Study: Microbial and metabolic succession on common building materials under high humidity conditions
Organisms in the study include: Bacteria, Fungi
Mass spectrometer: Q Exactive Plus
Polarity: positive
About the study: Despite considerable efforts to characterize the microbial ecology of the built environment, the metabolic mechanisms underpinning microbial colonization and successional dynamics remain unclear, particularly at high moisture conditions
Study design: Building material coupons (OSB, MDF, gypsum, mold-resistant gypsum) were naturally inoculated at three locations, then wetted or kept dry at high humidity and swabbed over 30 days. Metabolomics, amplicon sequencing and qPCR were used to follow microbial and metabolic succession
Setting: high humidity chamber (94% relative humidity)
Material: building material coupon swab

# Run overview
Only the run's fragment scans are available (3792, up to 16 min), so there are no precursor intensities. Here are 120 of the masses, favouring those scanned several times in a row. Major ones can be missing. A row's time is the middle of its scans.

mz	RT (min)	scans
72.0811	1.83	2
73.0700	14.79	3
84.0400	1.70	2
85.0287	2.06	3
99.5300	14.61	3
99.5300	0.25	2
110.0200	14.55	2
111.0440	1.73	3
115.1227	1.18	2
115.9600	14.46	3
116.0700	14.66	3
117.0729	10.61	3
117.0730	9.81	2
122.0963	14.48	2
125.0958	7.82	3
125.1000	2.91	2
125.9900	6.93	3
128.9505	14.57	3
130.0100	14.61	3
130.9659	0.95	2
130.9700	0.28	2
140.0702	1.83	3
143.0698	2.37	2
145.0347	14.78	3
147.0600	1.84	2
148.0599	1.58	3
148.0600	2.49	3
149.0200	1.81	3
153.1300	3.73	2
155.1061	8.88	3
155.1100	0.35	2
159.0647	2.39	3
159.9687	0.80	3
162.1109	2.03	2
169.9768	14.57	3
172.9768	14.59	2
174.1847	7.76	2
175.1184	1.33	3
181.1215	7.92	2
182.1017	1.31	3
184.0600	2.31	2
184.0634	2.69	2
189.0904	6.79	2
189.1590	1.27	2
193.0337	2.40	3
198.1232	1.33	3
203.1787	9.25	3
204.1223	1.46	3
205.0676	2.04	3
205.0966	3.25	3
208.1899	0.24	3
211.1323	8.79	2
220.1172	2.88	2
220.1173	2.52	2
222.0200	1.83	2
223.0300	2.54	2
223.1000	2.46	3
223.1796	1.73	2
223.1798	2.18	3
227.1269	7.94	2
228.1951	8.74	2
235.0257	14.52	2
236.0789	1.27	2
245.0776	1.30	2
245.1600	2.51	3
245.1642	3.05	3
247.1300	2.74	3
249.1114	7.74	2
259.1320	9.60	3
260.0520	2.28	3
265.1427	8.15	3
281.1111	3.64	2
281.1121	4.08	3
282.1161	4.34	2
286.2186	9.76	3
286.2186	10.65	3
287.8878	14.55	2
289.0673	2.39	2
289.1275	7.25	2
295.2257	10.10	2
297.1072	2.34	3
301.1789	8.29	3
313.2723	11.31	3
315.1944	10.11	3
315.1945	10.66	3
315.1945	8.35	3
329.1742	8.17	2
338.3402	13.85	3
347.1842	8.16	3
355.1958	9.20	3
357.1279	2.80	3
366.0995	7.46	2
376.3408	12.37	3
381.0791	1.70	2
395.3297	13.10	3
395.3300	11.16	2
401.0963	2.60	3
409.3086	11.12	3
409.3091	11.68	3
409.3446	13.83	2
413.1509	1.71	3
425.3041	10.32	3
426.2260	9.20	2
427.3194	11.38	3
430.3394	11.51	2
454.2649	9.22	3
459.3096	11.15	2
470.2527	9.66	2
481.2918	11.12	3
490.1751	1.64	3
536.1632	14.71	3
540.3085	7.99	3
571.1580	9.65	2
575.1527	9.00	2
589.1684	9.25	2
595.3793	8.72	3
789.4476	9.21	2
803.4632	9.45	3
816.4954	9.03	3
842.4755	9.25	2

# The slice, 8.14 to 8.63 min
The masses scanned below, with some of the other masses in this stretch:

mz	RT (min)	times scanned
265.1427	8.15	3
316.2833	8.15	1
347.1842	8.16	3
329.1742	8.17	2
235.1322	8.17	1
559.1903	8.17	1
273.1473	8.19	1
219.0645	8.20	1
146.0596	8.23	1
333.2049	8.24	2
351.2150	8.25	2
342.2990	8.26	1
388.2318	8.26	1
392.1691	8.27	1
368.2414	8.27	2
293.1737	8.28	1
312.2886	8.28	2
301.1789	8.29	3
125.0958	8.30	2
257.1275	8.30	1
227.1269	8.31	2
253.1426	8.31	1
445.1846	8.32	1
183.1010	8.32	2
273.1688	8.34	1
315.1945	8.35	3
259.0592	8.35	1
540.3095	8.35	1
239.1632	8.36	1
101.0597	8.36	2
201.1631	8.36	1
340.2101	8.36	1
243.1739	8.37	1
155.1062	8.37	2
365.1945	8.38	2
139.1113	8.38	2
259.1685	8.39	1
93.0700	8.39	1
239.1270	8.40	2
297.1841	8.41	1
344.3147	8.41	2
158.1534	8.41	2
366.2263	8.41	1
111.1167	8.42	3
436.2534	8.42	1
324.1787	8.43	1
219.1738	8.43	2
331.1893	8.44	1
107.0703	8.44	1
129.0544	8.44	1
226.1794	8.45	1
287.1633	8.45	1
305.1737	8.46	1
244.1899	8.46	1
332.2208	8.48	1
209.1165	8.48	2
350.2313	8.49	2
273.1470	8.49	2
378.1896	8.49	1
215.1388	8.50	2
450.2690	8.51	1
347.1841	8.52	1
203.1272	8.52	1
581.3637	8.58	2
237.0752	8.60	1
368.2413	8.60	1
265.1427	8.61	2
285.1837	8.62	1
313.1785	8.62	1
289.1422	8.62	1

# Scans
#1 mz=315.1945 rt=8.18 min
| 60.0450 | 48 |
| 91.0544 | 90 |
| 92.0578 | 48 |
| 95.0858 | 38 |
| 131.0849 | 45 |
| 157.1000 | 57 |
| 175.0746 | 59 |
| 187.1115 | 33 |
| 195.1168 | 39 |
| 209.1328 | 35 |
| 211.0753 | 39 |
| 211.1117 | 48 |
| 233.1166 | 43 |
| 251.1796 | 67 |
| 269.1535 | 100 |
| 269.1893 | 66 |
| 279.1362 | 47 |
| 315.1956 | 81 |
The ion is C20H27O3+.
Annotated peaks: 91.0544 C7H7+ | 95.0858 C7H11+ | 131.0849 C10H11+ (C10H16O3 lost) | 175.0746 C11H11O2+ (C9H16O lost) | 187.1115 C13H15O+ (C7H12O2 lost) | 195.1168 C15H15+ (C5H12O3 lost) | 209.1328 C16H17+ (C4H10O3 lost) | 211.1117 C15H15O+ (C5H12O2 lost) | 233.1166 C14H17O3+ (C6H10 lost) | 251.1796 C19H23+ (CH2O2 + H2O lost) | 269.1535 C18H21O2+ (C2H6O lost) | 269.1893 C19H25O+ (CH2O2 lost) | 315.1956 precursor

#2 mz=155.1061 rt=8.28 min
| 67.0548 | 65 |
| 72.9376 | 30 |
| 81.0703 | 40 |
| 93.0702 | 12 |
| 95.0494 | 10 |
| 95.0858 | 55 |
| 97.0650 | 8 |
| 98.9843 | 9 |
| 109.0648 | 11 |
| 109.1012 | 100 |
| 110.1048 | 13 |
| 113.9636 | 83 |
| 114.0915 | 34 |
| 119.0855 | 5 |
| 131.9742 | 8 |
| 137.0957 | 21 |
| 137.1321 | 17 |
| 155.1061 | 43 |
Likely formula C9H14O2 ([M+H]+, ion C9H15O2+).
Ranked candidates for C9H14O2 [M+H]+: 5-pent-1-enyloxolan-2-one, CCCC=CC1CCC(=O)O1: 0.07 | none of these: 0.93
Annotated peaks: 67.0548 C5H7+ (C4H8O2 lost) | 81.0703 C6H9+ (C3H6O2 lost) | 93.0702 C7H9+ (C2H6O2 lost) | 95.0494 C6H7O+ (C3H8O lost) | 95.0858 C7H11+ (C2H4O2 lost) | 97.0650 C6H9O+ (C3H6O lost) | 109.0648 C7H9O+ (C2H6O lost) | 109.1012 C8H13+ (CH2O2 lost) | 119.0855 C9H11+ (2 H2O lost) | 137.0957 C9H13O+ (H2O lost) | 155.1061 precursor

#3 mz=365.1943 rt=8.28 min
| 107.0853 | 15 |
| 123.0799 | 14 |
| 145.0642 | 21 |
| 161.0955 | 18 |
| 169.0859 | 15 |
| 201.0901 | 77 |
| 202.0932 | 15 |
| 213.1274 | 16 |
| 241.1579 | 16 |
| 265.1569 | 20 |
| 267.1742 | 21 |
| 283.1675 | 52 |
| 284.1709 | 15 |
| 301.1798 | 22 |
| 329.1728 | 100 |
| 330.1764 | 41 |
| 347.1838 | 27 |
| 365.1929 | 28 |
Likely formula C20H28O6 ([M+H]+, ion C20H29O6+).
Annotated peaks: 107.0853 C8H11+ | 123.0799 C8H11O+ | 145.0642 C10H9O+ | 161.0955 C11H13O+ | 169.0859 C9H13O3+ (C11H16O3 lost) | 201.0901 C13H13O2+ (C7H16O4 lost) | 213.1274 C15H17O+ (C5H12O5 lost) | 241.1579 C17H21O+ (C3H8O5 lost) | 267.1742 C19H23O+ | 301.1798 C19H25O3+ (CH2O2 + H2O lost) | 347.1838 C20H27O5+ (H2O lost) | 365.1929 precursor

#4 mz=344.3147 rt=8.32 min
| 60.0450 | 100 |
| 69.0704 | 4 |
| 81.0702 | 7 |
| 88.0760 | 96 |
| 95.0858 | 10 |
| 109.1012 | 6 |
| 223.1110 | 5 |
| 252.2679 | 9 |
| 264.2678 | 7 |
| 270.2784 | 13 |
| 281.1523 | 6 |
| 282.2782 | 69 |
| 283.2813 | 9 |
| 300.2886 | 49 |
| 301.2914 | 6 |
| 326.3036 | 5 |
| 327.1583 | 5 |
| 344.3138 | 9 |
The ion is C20H42NO3+.
Ranked candidates for C20H41NO3 [M+H]+: 4-(hydroxymethyl)-2-methyl-6-tetradecyl-1,3-oxazinan-5-ol, CCCCCCCCCCCCCCC1OC(C)NC(CO)C1O: 0.39 | none of these: 0.61
Annotated peaks: 60.0450 C2H6NO+ | 69.0704 C5H9+ | 81.0702 C6H9+ | 88.0760 C4H10NO+ | 95.0858 C7H11+ | 109.1012 C8H13+ | 252.2679 C17H34N+ (C3H8O3 lost) | 264.2678 C18H34N+ | 270.2784 C17H36NO+ (C3H6O2 lost) | 282.2782 C18H36NO+ (C2H6O2 lost) | 300.2886 C18H38NO2+ (C2H4O lost) | 344.3138 precursor

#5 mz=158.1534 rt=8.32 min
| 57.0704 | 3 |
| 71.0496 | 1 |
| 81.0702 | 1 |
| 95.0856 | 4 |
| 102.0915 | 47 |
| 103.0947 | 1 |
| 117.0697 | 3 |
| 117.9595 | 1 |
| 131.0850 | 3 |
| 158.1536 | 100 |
Likely formula C9H19NO ([M+H]+, ion C9H20NO+).
Annotated peaks: 57.0704 C4H9+ (C5H11NO lost) | 95.0856 C7H11+ | 102.0915 C5H12NO+ (C4H8 lost) | 158.1536 precursor

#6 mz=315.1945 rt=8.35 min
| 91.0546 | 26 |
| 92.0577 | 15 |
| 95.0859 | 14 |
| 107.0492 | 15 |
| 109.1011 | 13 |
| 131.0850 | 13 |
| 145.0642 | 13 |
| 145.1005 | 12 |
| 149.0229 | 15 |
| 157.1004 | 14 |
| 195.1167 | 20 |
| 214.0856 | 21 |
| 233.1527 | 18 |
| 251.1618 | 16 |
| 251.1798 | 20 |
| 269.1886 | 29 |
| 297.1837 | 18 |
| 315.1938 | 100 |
The ion is C20H27O3+.
Annotated peaks: 91.0546 C7H7+ | 95.0859 C7H11+ | 107.0492 C7H7O+ | 109.1011 C8H13+ | 131.0850 C10H11+ (C10H16O3 lost) | 145.0642 C10H9O+ (C10H18O2 lost) | 145.1005 C11H13+ (C9H14O3 lost) | 149.0229 C8H5O3+ (C12H22 lost) | 157.1004 C12H13+ (C8H14O3 lost) | 195.1167 C15H15+ (C5H12O3 lost) | 233.1527 C15H21O2+ (C5H6O lost) | 251.1798 C19H23+ (CH2O2 + H2O lost) | 269.1886 C19H25O+ (CH2O2 lost) | 297.1837 C20H25O2+ (H2O lost) | 315.1938 precursor

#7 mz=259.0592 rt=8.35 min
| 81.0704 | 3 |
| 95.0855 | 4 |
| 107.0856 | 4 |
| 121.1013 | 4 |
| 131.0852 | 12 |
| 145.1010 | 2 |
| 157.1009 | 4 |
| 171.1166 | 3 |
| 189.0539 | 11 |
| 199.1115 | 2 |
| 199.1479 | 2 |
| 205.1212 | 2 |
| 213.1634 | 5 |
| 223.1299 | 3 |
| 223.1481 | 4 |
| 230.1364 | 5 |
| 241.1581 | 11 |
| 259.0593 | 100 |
Fragments with one fitting formula: 131.0852 C10H11+, 107.0856 C8H11+, 81.0704 C6H9+. No formula scored well. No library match.

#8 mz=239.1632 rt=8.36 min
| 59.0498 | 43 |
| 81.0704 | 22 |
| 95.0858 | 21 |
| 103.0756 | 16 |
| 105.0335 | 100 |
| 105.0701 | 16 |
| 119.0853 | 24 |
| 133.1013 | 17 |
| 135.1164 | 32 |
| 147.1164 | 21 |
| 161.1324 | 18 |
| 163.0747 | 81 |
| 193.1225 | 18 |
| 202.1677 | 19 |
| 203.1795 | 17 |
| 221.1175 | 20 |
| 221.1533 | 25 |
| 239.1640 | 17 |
Likely formula C14H22O3 ([M+H]+, ion C14H23O3+).
Annotated peaks: 59.0498 C3H7O+ (C11H16O2 lost) | 81.0704 C6H9+ (C8H14O3 lost) | 95.0858 C7H11+ (C7H12O3 lost) | 103.0756 C5H11O2+ (C9H12O lost) | 105.0335 C7H5O+ | 105.0701 C8H9+ (C6H14O3 lost) | 119.0853 C9H11+ (C5H12O3 lost) | 133.1013 C10H13+ (C4H10O3 lost) | 135.1164 C10H15+ (C4H8O3 lost) | 147.1164 C11H15+ (C3H8O3 lost) | 161.1324 C12H17+ (C2H6O3 lost) | 193.1225 C12H17O2+ (C2H6O lost) | 221.1533 C14H21O2+ (H2O lost) | 239.1640 precursor

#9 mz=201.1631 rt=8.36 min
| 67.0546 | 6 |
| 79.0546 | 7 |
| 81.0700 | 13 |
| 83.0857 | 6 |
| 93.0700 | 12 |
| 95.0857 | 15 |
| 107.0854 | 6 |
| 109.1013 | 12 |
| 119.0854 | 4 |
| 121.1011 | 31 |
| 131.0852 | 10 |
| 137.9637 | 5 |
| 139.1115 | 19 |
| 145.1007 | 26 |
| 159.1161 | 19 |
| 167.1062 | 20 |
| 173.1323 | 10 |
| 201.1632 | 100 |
The ion is C15H21+. Possibly formed in the source.
Annotated peaks: 67.0546 C5H7+ (C10H14 lost) | 79.0546 C6H7+ (C9H14 lost) | 81.0700 C6H9+ (C9H12 lost) | 83.0857 C6H11+ (C9H10 lost) | 93.0700 C7H9+ (C8H12 lost) | 95.0857 C7H11+ (C8H10 lost) | 107.0854 C8H11+ (C7H10 lost) | 109.1013 C8H13+ (C7H8 lost) | 119.0854 C9H11+ (C6H10 lost) | 121.1011 C9H13+ (C6H8 lost) | 131.0852 C10H11+ (C5H10 lost) | 145.1007 C11H13+ (C4H8 lost) | 159.1161 C12H15+ (C3H6 lost) | 173.1323 C13H17+ (C2H4 lost) | 201.1632 precursor

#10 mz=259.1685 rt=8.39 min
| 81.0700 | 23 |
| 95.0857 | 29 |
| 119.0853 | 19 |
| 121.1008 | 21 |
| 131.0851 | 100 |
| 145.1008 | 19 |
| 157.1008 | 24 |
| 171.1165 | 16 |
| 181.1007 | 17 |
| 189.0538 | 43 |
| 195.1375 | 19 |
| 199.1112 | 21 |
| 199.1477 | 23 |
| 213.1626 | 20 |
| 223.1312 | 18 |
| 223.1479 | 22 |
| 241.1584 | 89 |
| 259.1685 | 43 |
Likely formula C17H22O2 ([M+H]+, ion C17H23O2+).
Annotated peaks: 81.0700 C6H9+ (C11H14O2 lost) | 95.0857 C7H11+ (C10H12O2 lost) | 119.0853 C9H11+ (C8H12O2 lost) | 121.1008 C9H13+ (C8H10O2 lost) | 131.0851 C10H11+ (C7H12O2 lost) | 145.1008 C11H13+ (C6H10O2 lost) | 157.1008 C12H13+ (C5H10O2 lost) | 171.1165 C13H15+ (C4H8O2 lost) | 181.1007 C14H13+ | 195.1375 C12H19O2+ (C5H4 lost) | 199.1112 C14H15O+ (C3H8O lost) | 199.1477 C15H19+ (C2H4O2 lost) | 223.1479 C17H19+ (2 H2O lost) | 241.1584 C17H21O+ (H2O lost) | 259.1685 precursor

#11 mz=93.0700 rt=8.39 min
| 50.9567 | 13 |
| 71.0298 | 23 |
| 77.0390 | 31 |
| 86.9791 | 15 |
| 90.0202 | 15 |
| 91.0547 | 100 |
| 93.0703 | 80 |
Tentative composition C7H9+. A better scan would help confirm this.

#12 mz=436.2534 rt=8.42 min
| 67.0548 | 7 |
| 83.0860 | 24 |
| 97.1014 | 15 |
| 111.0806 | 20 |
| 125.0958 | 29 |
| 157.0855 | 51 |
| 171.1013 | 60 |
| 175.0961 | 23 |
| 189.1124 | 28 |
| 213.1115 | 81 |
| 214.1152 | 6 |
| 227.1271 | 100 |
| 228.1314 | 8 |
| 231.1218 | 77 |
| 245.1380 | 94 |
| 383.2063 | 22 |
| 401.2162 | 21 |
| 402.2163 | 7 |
Tentative composition C20H38NO9+.
Annotated peaks: 67.0548 C5H7+ | 83.0860 C6H11+ | 97.1014 C7H13+ | 111.0806 C7H11O+ | 125.0958 C8H13O+ | 157.0855 C8H13O3+ | 171.1013 C9H15O3+ | 175.0961 C8H15O4+ | 189.1124 C9H17O4+ | 213.1115 C11H17O4+ | 227.1271 C12H19O4+ | 231.1218 C11H19O5+ | 245.1380 C12H21O5+ (C8H17NO4 lost) | 383.2063 C20H31O7+ (2 H2O + NH3 lost) | 401.2162 C20H33O8+ (H2O + NH3 lost)

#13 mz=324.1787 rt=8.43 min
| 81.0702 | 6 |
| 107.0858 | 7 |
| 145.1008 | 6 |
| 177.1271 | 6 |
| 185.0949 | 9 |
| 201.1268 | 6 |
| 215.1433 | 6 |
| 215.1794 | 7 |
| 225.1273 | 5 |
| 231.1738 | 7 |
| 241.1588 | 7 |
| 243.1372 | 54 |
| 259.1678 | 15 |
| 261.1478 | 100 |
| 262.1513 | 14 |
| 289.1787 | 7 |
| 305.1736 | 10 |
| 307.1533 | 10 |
Likely formula C17H22O5 ([M+NH4]+, ion C17H26NO5+).
Annotated peaks: 81.0702 C6H9+ | 107.0858 C8H11+ | 145.1008 C11H13+ (C6H13NO5 lost) | 177.1271 C12H17O+ (C5H9NO4 lost) | 201.1268 C14H17O+ (C3H9NO4 lost) | 215.1433 C15H19O+ (C2H7NO4 lost) | 215.1794 C16H23+ (CH3NO5 lost) | 225.1273 C16H17O+ | 231.1738 C16H23O+ (CH3NO4 lost) | 243.1372 C16H19O2+ | 261.1478 C16H21O3+ (CH5NO2 lost) | 307.1533 C17H23O5+ (NH3 lost)

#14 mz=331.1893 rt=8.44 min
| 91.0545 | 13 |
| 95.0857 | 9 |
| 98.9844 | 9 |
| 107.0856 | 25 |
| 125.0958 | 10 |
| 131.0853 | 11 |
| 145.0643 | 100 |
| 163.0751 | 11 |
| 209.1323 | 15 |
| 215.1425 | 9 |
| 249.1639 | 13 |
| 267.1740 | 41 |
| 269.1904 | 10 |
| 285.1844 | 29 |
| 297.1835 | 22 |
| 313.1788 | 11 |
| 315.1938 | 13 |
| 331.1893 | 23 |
The ion is C20H27O4+.
Annotated peaks: 91.0545 C7H7+ | 95.0857 C7H11+ | 107.0856 C8H11+ | 125.0958 C8H13O+ | 131.0853 C10H11+ | 145.0643 C10H9O+ (C10H18O3 lost) | 163.0751 C10H11O2+ (C10H16O2 lost) | 209.1323 C16H17+ (C4H10O4 lost) | 215.1425 C15H19O+ (C5H8O3 lost) | 249.1639 C19H21+ | 267.1740 C19H23O+ (CH2O2 + H2O lost) | 269.1904 C19H25O+ (CH2O3 lost) | 285.1844 C19H25O2+ (CH2O2 lost) | 313.1788 C20H25O3+ (H2O lost) | 331.1893 precursor

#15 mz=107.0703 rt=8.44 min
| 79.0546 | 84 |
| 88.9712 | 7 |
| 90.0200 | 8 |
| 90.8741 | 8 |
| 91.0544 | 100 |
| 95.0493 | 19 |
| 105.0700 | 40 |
The ion is C4H11O3+. A better scan would help confirm this. Much of the strong signal is not assigned to this ion.

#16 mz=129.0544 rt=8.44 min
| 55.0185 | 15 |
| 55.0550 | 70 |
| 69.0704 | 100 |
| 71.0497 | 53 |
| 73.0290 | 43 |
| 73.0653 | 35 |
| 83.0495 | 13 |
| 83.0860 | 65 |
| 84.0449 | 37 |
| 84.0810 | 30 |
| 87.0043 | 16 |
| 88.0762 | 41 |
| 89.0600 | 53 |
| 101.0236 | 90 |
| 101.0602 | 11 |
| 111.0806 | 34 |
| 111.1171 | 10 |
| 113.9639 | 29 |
Losses from the precursor: CO to 101.0602, C2H4 to 101.0236, CH2O2 to 83.0495, C2H2O3 to 55.0550. Fragments with one fitting formula: 101.0602 C5H9O2+, 101.0236 C4H5O3+, 89.0600 C4H9O2+, 84.0449 C4H6NO+, 83.0495 C5H7O+, 73.0653 C4H9O+, 73.0290 C3H5O2+, 71.0497 C4H7O+, 69.0704 C5H9+, 55.0185 C3H3O+. Possible markers: 89.0600 (polyethylene glycol unit), 84.0449 (glutamate or glutamine fragment). No formula scored well. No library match.

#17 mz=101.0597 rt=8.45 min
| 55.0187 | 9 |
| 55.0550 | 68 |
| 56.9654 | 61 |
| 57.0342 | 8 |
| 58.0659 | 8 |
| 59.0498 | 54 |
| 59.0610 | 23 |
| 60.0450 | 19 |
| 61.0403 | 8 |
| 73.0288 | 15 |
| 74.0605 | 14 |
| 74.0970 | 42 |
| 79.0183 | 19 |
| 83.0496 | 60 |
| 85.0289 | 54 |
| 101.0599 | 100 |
[M+H]+ of C5H8O2; a weak lead is 5-valerolactone, O=C1CCCCO1 or something close to it.
Ranked candidates for C5H8O2 [M+H]+: 5-valerolactone, O=C1CCCCO1: 0.47 | pent-3-enoic acid, CC=CCC(=O)O: 0.05 | Gamma-Valerolactone, CC1CCC(=O)O1: 0.05 | 3,3-Dimethylacrylic acid, CC(C)=CC(=O)O: 0.05 | none of these: 0.38
Annotated peaks: 55.0187 C3H3O+ (C2H6O lost) | 55.0550 C4H7+ (CH2O2 lost) | 57.0342 C3H5O+ (C2H4O lost) | 59.0498 C3H7O+ (C2H2O lost) | 73.0288 C3H5O2+ (C2H4 lost) | 83.0496 C5H7O+ (H2O lost) | 85.0289 C4H5O2+ (CH4 lost) | 101.0599 precursor

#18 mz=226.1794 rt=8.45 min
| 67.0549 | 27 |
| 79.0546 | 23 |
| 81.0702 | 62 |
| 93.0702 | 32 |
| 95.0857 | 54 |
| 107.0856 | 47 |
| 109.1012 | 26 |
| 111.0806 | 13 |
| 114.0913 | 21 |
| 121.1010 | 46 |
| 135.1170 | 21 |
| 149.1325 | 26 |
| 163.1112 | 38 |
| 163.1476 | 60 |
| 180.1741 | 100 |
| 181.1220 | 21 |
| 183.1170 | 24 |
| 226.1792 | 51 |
The ion is C13H24NO2+.
Annotated peaks: 67.0549 C5H7+ (C8H17NO2 lost) | 79.0546 C6H7+ (C7H17NO2 lost) | 81.0702 C6H9+ (C7H15NO2 lost) | 93.0702 C7H9+ (C6H15NO2 lost) | 95.0857 C7H11+ (C6H13NO2 lost) | 107.0856 C8H11+ (C5H13NO2 lost) | 109.1012 C8H13+ (C5H11NO2 lost) | 111.0806 C7H11O+ (C6H13NO lost) | 114.0913 C6H12NO+ (C7H12O lost) | 121.1010 C9H13+ (C4H11NO2 lost) | 135.1170 C10H15+ (C3H9NO2 lost) | 149.1325 C11H17+ (C2H7NO2 lost) | 163.1112 C11H15O+ | 163.1476 C12H19+ (CH5NO2 lost) | 180.1741 C12H22N+ (CH2O2 lost) | 181.1220 C11H17O2+ (C2H7N lost) | 226.1792 precursor

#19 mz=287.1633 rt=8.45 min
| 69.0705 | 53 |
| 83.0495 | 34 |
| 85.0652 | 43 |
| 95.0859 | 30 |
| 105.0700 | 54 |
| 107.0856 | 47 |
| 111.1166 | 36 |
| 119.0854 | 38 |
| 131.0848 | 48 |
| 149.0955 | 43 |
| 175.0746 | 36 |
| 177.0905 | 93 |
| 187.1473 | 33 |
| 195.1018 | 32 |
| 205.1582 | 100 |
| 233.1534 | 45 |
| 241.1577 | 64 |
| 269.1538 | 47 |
The ion is C18H23O3+.
Annotated peaks: 69.0705 C5H9+ | 83.0495 C5H7O+ | 85.0652 C5H9O+ | 95.0859 C7H11+ (C11H12O3 lost) | 105.0700 C8H9+ (C10H14O3 lost) | 107.0856 C8H11+ (C10H12O3 lost) | 111.1166 C8H15+ (C10H8O3 lost) | 119.0854 C9H11+ (C9H12O3 lost) | 131.0848 C10H11+ (C8H12O3 lost) | 149.0955 C10H13O+ (C8H10O2 lost) | 175.0746 C11H11O2+ (C7H12O lost) | 177.0905 C11H13O2+ (C7H10O lost) | 187.1473 C14H19+ (C4H4O3 lost) | 195.1018 C11H15O3+ (C7H8 lost) | 205.1582 C14H21O+ (C4H2O2 lost) | 233.1534 C15H21O2+ (C3H2O lost) | 241.1577 C17H21O+ (CH2O2 lost) | 269.1538 C18H21O2+ (H2O lost)

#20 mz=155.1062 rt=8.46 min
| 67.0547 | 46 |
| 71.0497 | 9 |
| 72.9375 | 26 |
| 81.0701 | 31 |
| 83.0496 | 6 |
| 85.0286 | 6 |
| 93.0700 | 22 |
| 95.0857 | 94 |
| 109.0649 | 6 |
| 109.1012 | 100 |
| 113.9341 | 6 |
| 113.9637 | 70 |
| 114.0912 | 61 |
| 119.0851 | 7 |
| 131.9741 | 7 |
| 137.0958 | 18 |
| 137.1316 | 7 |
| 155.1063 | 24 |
Likely formula C9H14O2 ([M+H]+, ion C9H15O2+).
Ranked candidates for C9H14O2 [M+H]+: 5-pent-1-enyloxolan-2-one, CCCC=CC1CCC(=O)O1: 0.14 | none of these: 0.86
Annotated peaks: 67.0547 C5H7+ (C4H8O2 lost) | 71.0497 C4H7O+ (C5H8O lost) | 81.0701 C6H9+ (C3H6O2 lost) | 83.0496 C5H7O+ (C4H8O lost) | 85.0286 C4H5O2+ (C5H10 lost) | 93.0700 C7H9+ (C2H6O2 lost) | 95.0857 C7H11+ (C2H4O2 lost) | 109.0649 C7H9O+ (C2H6O lost) | 109.1012 C8H13+ (CH2O2 lost) | 119.0851 C9H11+ (2 H2O lost) | 137.0958 C9H13O+ (H2O lost) | 155.1063 precursor

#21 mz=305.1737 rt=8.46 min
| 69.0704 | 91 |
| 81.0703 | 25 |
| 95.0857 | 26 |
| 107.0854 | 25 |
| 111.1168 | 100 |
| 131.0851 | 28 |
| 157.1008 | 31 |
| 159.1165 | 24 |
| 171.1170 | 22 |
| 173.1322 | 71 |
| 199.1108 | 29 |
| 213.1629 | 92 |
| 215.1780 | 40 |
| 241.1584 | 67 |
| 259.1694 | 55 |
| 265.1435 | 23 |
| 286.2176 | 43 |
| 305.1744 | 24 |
The ion is C18H25O4+.
Annotated peaks: 69.0704 C5H9+ | 81.0703 C6H9+ | 95.0857 C7H11+ | 107.0854 C8H11+ (C10H14O4 lost) | 111.1168 C8H15+ (C10H10O4 lost) | 131.0851 C10H11+ (C8H14O4 lost) | 157.1008 C12H13+ (C6H12O4 lost) | 159.1165 C12H15+ (C6H10O4 lost) | 171.1170 C13H15+ (C5H10O4 lost) | 173.1322 C13H17+ (C5H8O4 lost) | 199.1108 C14H15O+ (C4H10O3 lost) | 213.1629 C16H21+ (C2H4O4 lost) | 241.1584 C17H21O+ (CH2O2 + H2O lost) | 259.1694 C17H23O2+ (CH2O2 lost) | 265.1435 C15H21O4+ (C3H4 lost) | 305.1744 precursor

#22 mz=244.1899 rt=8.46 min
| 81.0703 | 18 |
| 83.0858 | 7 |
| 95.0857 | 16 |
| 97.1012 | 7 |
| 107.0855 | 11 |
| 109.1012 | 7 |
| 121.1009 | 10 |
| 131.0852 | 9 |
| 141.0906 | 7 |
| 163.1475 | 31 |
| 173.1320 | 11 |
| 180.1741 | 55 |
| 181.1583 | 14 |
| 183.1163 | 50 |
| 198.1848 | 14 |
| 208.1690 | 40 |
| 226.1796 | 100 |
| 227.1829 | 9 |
Likely formula C13H25NO3 ([M+H]+, ion C13H26NO3+).
Ranked candidates for C13H25NO3 [M+H]+: 13-amino-13-oxotridecanoic acid, NC(=O)CCCCCCCCCCCC(=O)O (in silico): 0.21 | none of these: 0.79
Annotated peaks: 81.0703 C6H9+ (C7H17NO3 lost) | 83.0858 C6H11+ (C7H15NO3 lost) | 95.0857 C7H11+ (C6H15NO3 lost) | 97.1012 C7H13+ (C6H13NO3 lost) | 107.0855 C8H11+ | 109.1012 C8H13+ (C5H13NO3 lost) | 121.1009 C9H13+ | 131.0852 C10H11+ | 141.0906 C8H13O2+ (C5H13NO lost) | 163.1475 C12H19+ | 173.1320 C13H17+ | 180.1741 C12H22N+ (CH2O2 + H2O lost) | 181.1583 C12H21O+ (CH5NO2 lost) | 198.1848 C12H24NO+ (CH2O2 lost) | 208.1690 C13H22NO+ (2 H2O lost) | 226.1796 C13H24NO2+ (H2O lost)

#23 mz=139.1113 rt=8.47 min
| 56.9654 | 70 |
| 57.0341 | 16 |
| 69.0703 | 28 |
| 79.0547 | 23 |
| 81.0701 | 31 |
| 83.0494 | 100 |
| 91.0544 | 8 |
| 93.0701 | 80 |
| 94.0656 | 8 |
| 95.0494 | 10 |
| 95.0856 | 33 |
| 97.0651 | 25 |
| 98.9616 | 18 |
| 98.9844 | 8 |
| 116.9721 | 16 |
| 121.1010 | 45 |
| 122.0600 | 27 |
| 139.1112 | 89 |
The ion is C9H15O+.
Annotated peaks: 57.0341 C3H5O+ (C6H10 lost) | 69.0703 C5H9+ (C4H6O lost) | 79.0547 C6H7+ (C3H8O lost) | 81.0701 C6H9+ (C3H6O lost) | 83.0494 C5H7O+ (C4H8 lost) | 91.0544 C7H7+ | 93.0701 C7H9+ (C2H6O lost) | 95.0494 C6H7O+ (C3H8 lost) | 95.0856 C7H11+ (C2H4O lost) | 97.0651 C6H9O+ (C3H6 lost) | 121.1010 C9H13+ (H2O lost) | 139.1112 precursor

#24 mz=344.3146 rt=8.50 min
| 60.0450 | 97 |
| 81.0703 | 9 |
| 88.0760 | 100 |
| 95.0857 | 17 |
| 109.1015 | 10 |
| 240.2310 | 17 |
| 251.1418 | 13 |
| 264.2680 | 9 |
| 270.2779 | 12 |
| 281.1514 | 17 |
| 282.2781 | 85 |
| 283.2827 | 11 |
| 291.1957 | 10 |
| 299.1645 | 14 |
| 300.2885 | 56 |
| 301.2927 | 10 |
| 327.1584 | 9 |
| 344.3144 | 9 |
The ion is C20H42NO3+.
Ranked candidates for C20H41NO3 [M+H]+: 4-(hydroxymethyl)-2-methyl-6-tetradecyl-1,3-oxazinan-5-ol, CCCCCCCCCCCCCCC1OC(C)NC(CO)C1O: 0.39 | none of these: 0.61
Annotated peaks: 60.0450 C2H6NO+ | 81.0703 C6H9+ | 88.0760 C4H10NO+ | 95.0857 C7H11+ | 109.1015 C8H13+ | 240.2310 C15H30NO+ (C5H12O2 lost) | 264.2680 C18H34N+ | 270.2779 C17H36NO+ (C3H6O2 lost) | 282.2781 C18H36NO+ (C2H6O2 lost) | 300.2885 C18H38NO2+ (C2H4O lost) | 344.3144 precursor

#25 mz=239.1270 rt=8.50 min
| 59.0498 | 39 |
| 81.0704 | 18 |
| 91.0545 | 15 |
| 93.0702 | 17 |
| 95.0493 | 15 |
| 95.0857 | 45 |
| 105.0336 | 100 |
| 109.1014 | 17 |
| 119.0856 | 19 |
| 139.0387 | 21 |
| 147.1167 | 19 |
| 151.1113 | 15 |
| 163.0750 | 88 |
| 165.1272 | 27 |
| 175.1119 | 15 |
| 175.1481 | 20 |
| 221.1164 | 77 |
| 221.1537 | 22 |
Likely formula C13H18O4 ([M+H]+, ion C13H19O4+).
Annotated peaks: 59.0498 C3H7O+ (C10H12O3 lost) | 81.0704 C6H9+ (C7H10O4 lost) | 91.0545 C7H7+ (C6H12O4 lost) | 93.0702 C7H9+ (C6H10O4 lost) | 95.0493 C6H7O+ (C7H12O3 lost) | 95.0857 C7H11+ (C6H8O4 lost) | 105.0336 C7H5O+ (C6H14O3 lost) | 109.1014 C8H13+ (C5H6O4 lost) | 119.0856 C9H11+ (C4H8O4 lost) | 139.0387 C7H7O3+ (C6H12O lost) | 147.1167 C11H15+ (C2H4O4 lost) | 151.1113 C10H15O+ (C3H4O3 lost) | 163.0750 C10H11O2+ (C3H8O2 lost) | 165.1272 C11H17O+ (C2H2O3 lost) | 175.1119 C12H15O+ (CH2O2 + H2O lost) | 221.1164 C13H17O3+ (H2O lost)

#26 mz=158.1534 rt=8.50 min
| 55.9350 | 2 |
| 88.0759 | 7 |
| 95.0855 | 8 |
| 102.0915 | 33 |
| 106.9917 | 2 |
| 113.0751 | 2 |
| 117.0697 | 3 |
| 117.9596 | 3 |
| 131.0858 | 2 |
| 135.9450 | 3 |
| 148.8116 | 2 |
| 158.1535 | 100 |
Likely formula C9H19NO ([M+H]+, ion C9H20NO+).
Annotated peaks: 88.0759 C4H10NO+ (C5H10 lost) | 95.0855 C7H11+ | 102.0915 C5H12NO+ (C4H8 lost) | 158.1535 precursor

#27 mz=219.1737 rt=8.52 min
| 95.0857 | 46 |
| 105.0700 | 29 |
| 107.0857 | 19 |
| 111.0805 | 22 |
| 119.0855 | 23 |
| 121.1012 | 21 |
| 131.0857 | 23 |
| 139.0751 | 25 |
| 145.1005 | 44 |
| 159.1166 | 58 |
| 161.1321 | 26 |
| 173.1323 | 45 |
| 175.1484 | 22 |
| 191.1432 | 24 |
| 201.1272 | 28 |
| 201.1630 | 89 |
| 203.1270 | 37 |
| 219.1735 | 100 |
The ion is C15H23O+.
Annotated peaks: 95.0857 C7H11+ (C8H12O lost) | 105.0700 C8H9+ (C7H14O lost) | 107.0857 C8H11+ (C7H12O lost) | 111.0805 C7H11O+ (C8H12 lost) | 119.0855 C9H11+ (C6H12O lost) | 121.1012 C9H13+ (C6H10O lost) | 131.0857 C10H11+ (C5H12O lost) | 145.1005 C11H13+ (C4H10O lost) | 159.1166 C12H15+ (C3H8O lost) | 161.1321 C12H17+ (C3H6O lost) | 173.1323 C13H17+ (C2H6O lost) | 175.1484 C13H19+ (C2H4O lost) | 191.1432 C13H19O+ (C2H4 lost) | 201.1630 C15H21+ (H2O lost) | 219.1735 precursor

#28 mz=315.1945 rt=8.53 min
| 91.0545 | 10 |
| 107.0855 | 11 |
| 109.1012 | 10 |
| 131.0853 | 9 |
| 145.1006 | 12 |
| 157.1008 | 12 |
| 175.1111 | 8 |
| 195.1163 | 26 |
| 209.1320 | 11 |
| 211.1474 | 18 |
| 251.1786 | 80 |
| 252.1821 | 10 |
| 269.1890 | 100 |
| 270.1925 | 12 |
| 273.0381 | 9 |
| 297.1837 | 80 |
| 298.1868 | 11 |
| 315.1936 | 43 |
The ion is C20H27O3+. Class: Prenol lipids. Possibly formed in the source.
Annotated peaks: 91.0545 C7H7+ | 107.0855 C8H11+ | 109.1012 C8H13+ | 131.0853 C10H11+ (C10H16O3 lost) | 145.1006 C11H13+ (C9H14O3 lost) | 157.1008 C12H13+ (C8H14O3 lost) | 175.1111 C12H15O+ (C8H12O2 lost) | 195.1163 C15H15+ (C5H12O3 lost) | 209.1320 C16H17+ (C4H10O3 lost) | 211.1474 C16H19+ (C4H8O3 lost) | 251.1786 C19H23+ (CH2O2 + H2O lost) | 269.1890 C19H25O+ (CH2O2 lost) | 297.1837 C20H25O2+ (H2O lost) | 315.1936 precursor

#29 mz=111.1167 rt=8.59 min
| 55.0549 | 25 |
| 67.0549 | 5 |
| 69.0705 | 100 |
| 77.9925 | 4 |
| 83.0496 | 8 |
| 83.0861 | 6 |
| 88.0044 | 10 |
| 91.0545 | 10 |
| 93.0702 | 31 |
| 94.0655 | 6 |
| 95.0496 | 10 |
The ion is C8H15+.
Annotated peaks: 55.0549 C4H7+ (C4H8 lost) | 67.0549 C5H7+ (C3H8 lost) | 69.0705 C5H9+ (C3H6 lost) | 83.0861 C6H11+ (C2H4 lost)

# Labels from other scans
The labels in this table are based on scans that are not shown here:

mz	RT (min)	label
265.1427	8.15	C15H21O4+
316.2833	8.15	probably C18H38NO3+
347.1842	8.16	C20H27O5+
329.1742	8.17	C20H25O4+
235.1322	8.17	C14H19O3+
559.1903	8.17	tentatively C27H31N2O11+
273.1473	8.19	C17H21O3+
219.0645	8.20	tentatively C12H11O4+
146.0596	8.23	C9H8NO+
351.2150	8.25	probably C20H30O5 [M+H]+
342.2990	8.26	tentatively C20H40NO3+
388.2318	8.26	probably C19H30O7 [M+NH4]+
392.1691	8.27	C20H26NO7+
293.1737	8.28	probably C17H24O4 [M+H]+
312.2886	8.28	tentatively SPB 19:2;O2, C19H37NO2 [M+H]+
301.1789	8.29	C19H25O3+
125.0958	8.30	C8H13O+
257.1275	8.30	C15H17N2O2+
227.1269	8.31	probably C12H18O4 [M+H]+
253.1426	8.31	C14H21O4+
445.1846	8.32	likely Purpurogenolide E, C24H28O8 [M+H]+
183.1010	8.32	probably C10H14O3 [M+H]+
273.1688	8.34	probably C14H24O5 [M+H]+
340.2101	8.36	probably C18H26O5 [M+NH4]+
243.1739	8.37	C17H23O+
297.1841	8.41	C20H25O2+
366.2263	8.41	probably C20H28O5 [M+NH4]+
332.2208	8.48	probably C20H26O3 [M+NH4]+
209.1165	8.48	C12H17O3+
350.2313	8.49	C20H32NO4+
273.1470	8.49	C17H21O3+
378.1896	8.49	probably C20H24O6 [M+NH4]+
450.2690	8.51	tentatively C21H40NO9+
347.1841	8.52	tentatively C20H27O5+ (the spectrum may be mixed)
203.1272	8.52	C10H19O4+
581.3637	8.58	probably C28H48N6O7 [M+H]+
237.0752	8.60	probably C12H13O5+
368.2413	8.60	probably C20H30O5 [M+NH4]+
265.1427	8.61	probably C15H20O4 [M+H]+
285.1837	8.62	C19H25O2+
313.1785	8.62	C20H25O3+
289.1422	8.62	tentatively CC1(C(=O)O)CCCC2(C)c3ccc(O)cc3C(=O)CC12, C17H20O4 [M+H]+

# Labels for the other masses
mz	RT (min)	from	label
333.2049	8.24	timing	probably [M+H-H2O]+ of the molecule that gives 351.2150 (C20H30O5)
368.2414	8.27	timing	probably [M+NH4]+ of the molecule that gives 351.2150 (C20H30O5)
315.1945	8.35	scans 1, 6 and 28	C20H27O3+
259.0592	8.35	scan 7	unknown
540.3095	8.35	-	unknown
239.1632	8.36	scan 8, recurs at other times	probably C14H22O3 [M+H]+ (perhaps background, or a peak's tail)
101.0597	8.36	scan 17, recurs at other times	tentatively 5-valerolactone or an isomer, C5H8O2 [M+H]+ (perhaps background, or a peak's tail)
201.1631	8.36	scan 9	C15H21+
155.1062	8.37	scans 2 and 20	probably C9H14O2 [M+H]+
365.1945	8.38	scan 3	probably C20H28O6 [M+H]+
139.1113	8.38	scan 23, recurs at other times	C9H15O+ (perhaps background, or a peak's tail)
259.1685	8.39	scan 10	probably C17H22O2 [M+H]+
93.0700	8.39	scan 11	tentatively C7H9+
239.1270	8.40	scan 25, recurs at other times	probably C13H18O4 [M+H]+ (perhaps background, or a peak's tail)
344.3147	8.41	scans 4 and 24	C20H42NO3+
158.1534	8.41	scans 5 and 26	probably C9H19NO [M+H]+
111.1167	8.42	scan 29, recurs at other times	C8H15+ (perhaps background, or a peak's tail)
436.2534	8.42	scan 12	tentatively C20H38NO9+
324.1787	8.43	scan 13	probably C17H22O5 [M+NH4]+
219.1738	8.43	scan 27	C15H23O+
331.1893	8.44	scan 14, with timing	probably [M+H-H2O]+ of the molecule that gives 366.2263 (C20H28O5)
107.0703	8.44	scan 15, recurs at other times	probably C4H11O3+ (the spectrum may be mixed) (perhaps background, or a peak's tail)
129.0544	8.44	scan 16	unknown
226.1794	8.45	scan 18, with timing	probably [M+H-H2O]+ of the molecule that gives 244.1899 (C13H25NO3)
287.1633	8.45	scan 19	C18H23O3+
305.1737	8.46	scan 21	C18H25O4+
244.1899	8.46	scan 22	probably C13H25NO3 [M+H]+
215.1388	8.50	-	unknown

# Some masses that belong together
- At 8.25 min, 3 masses probably come from one molecule, C20H30O5: 351.2150 [M+H]+, 368.2414 [M+NH4]+ and 333.2049 [M+H-H2O]+.
- At 8.41 min, 2 masses probably come from one molecule, C20H28O5: 366.2263 [M+NH4]+ and 331.1893 [M+H-H2O]+.
- At 8.46 min, 2 masses probably come from one molecule, C13H25NO3: 244.1899 [M+H]+ and 226.1794 [M+H-H2O]+.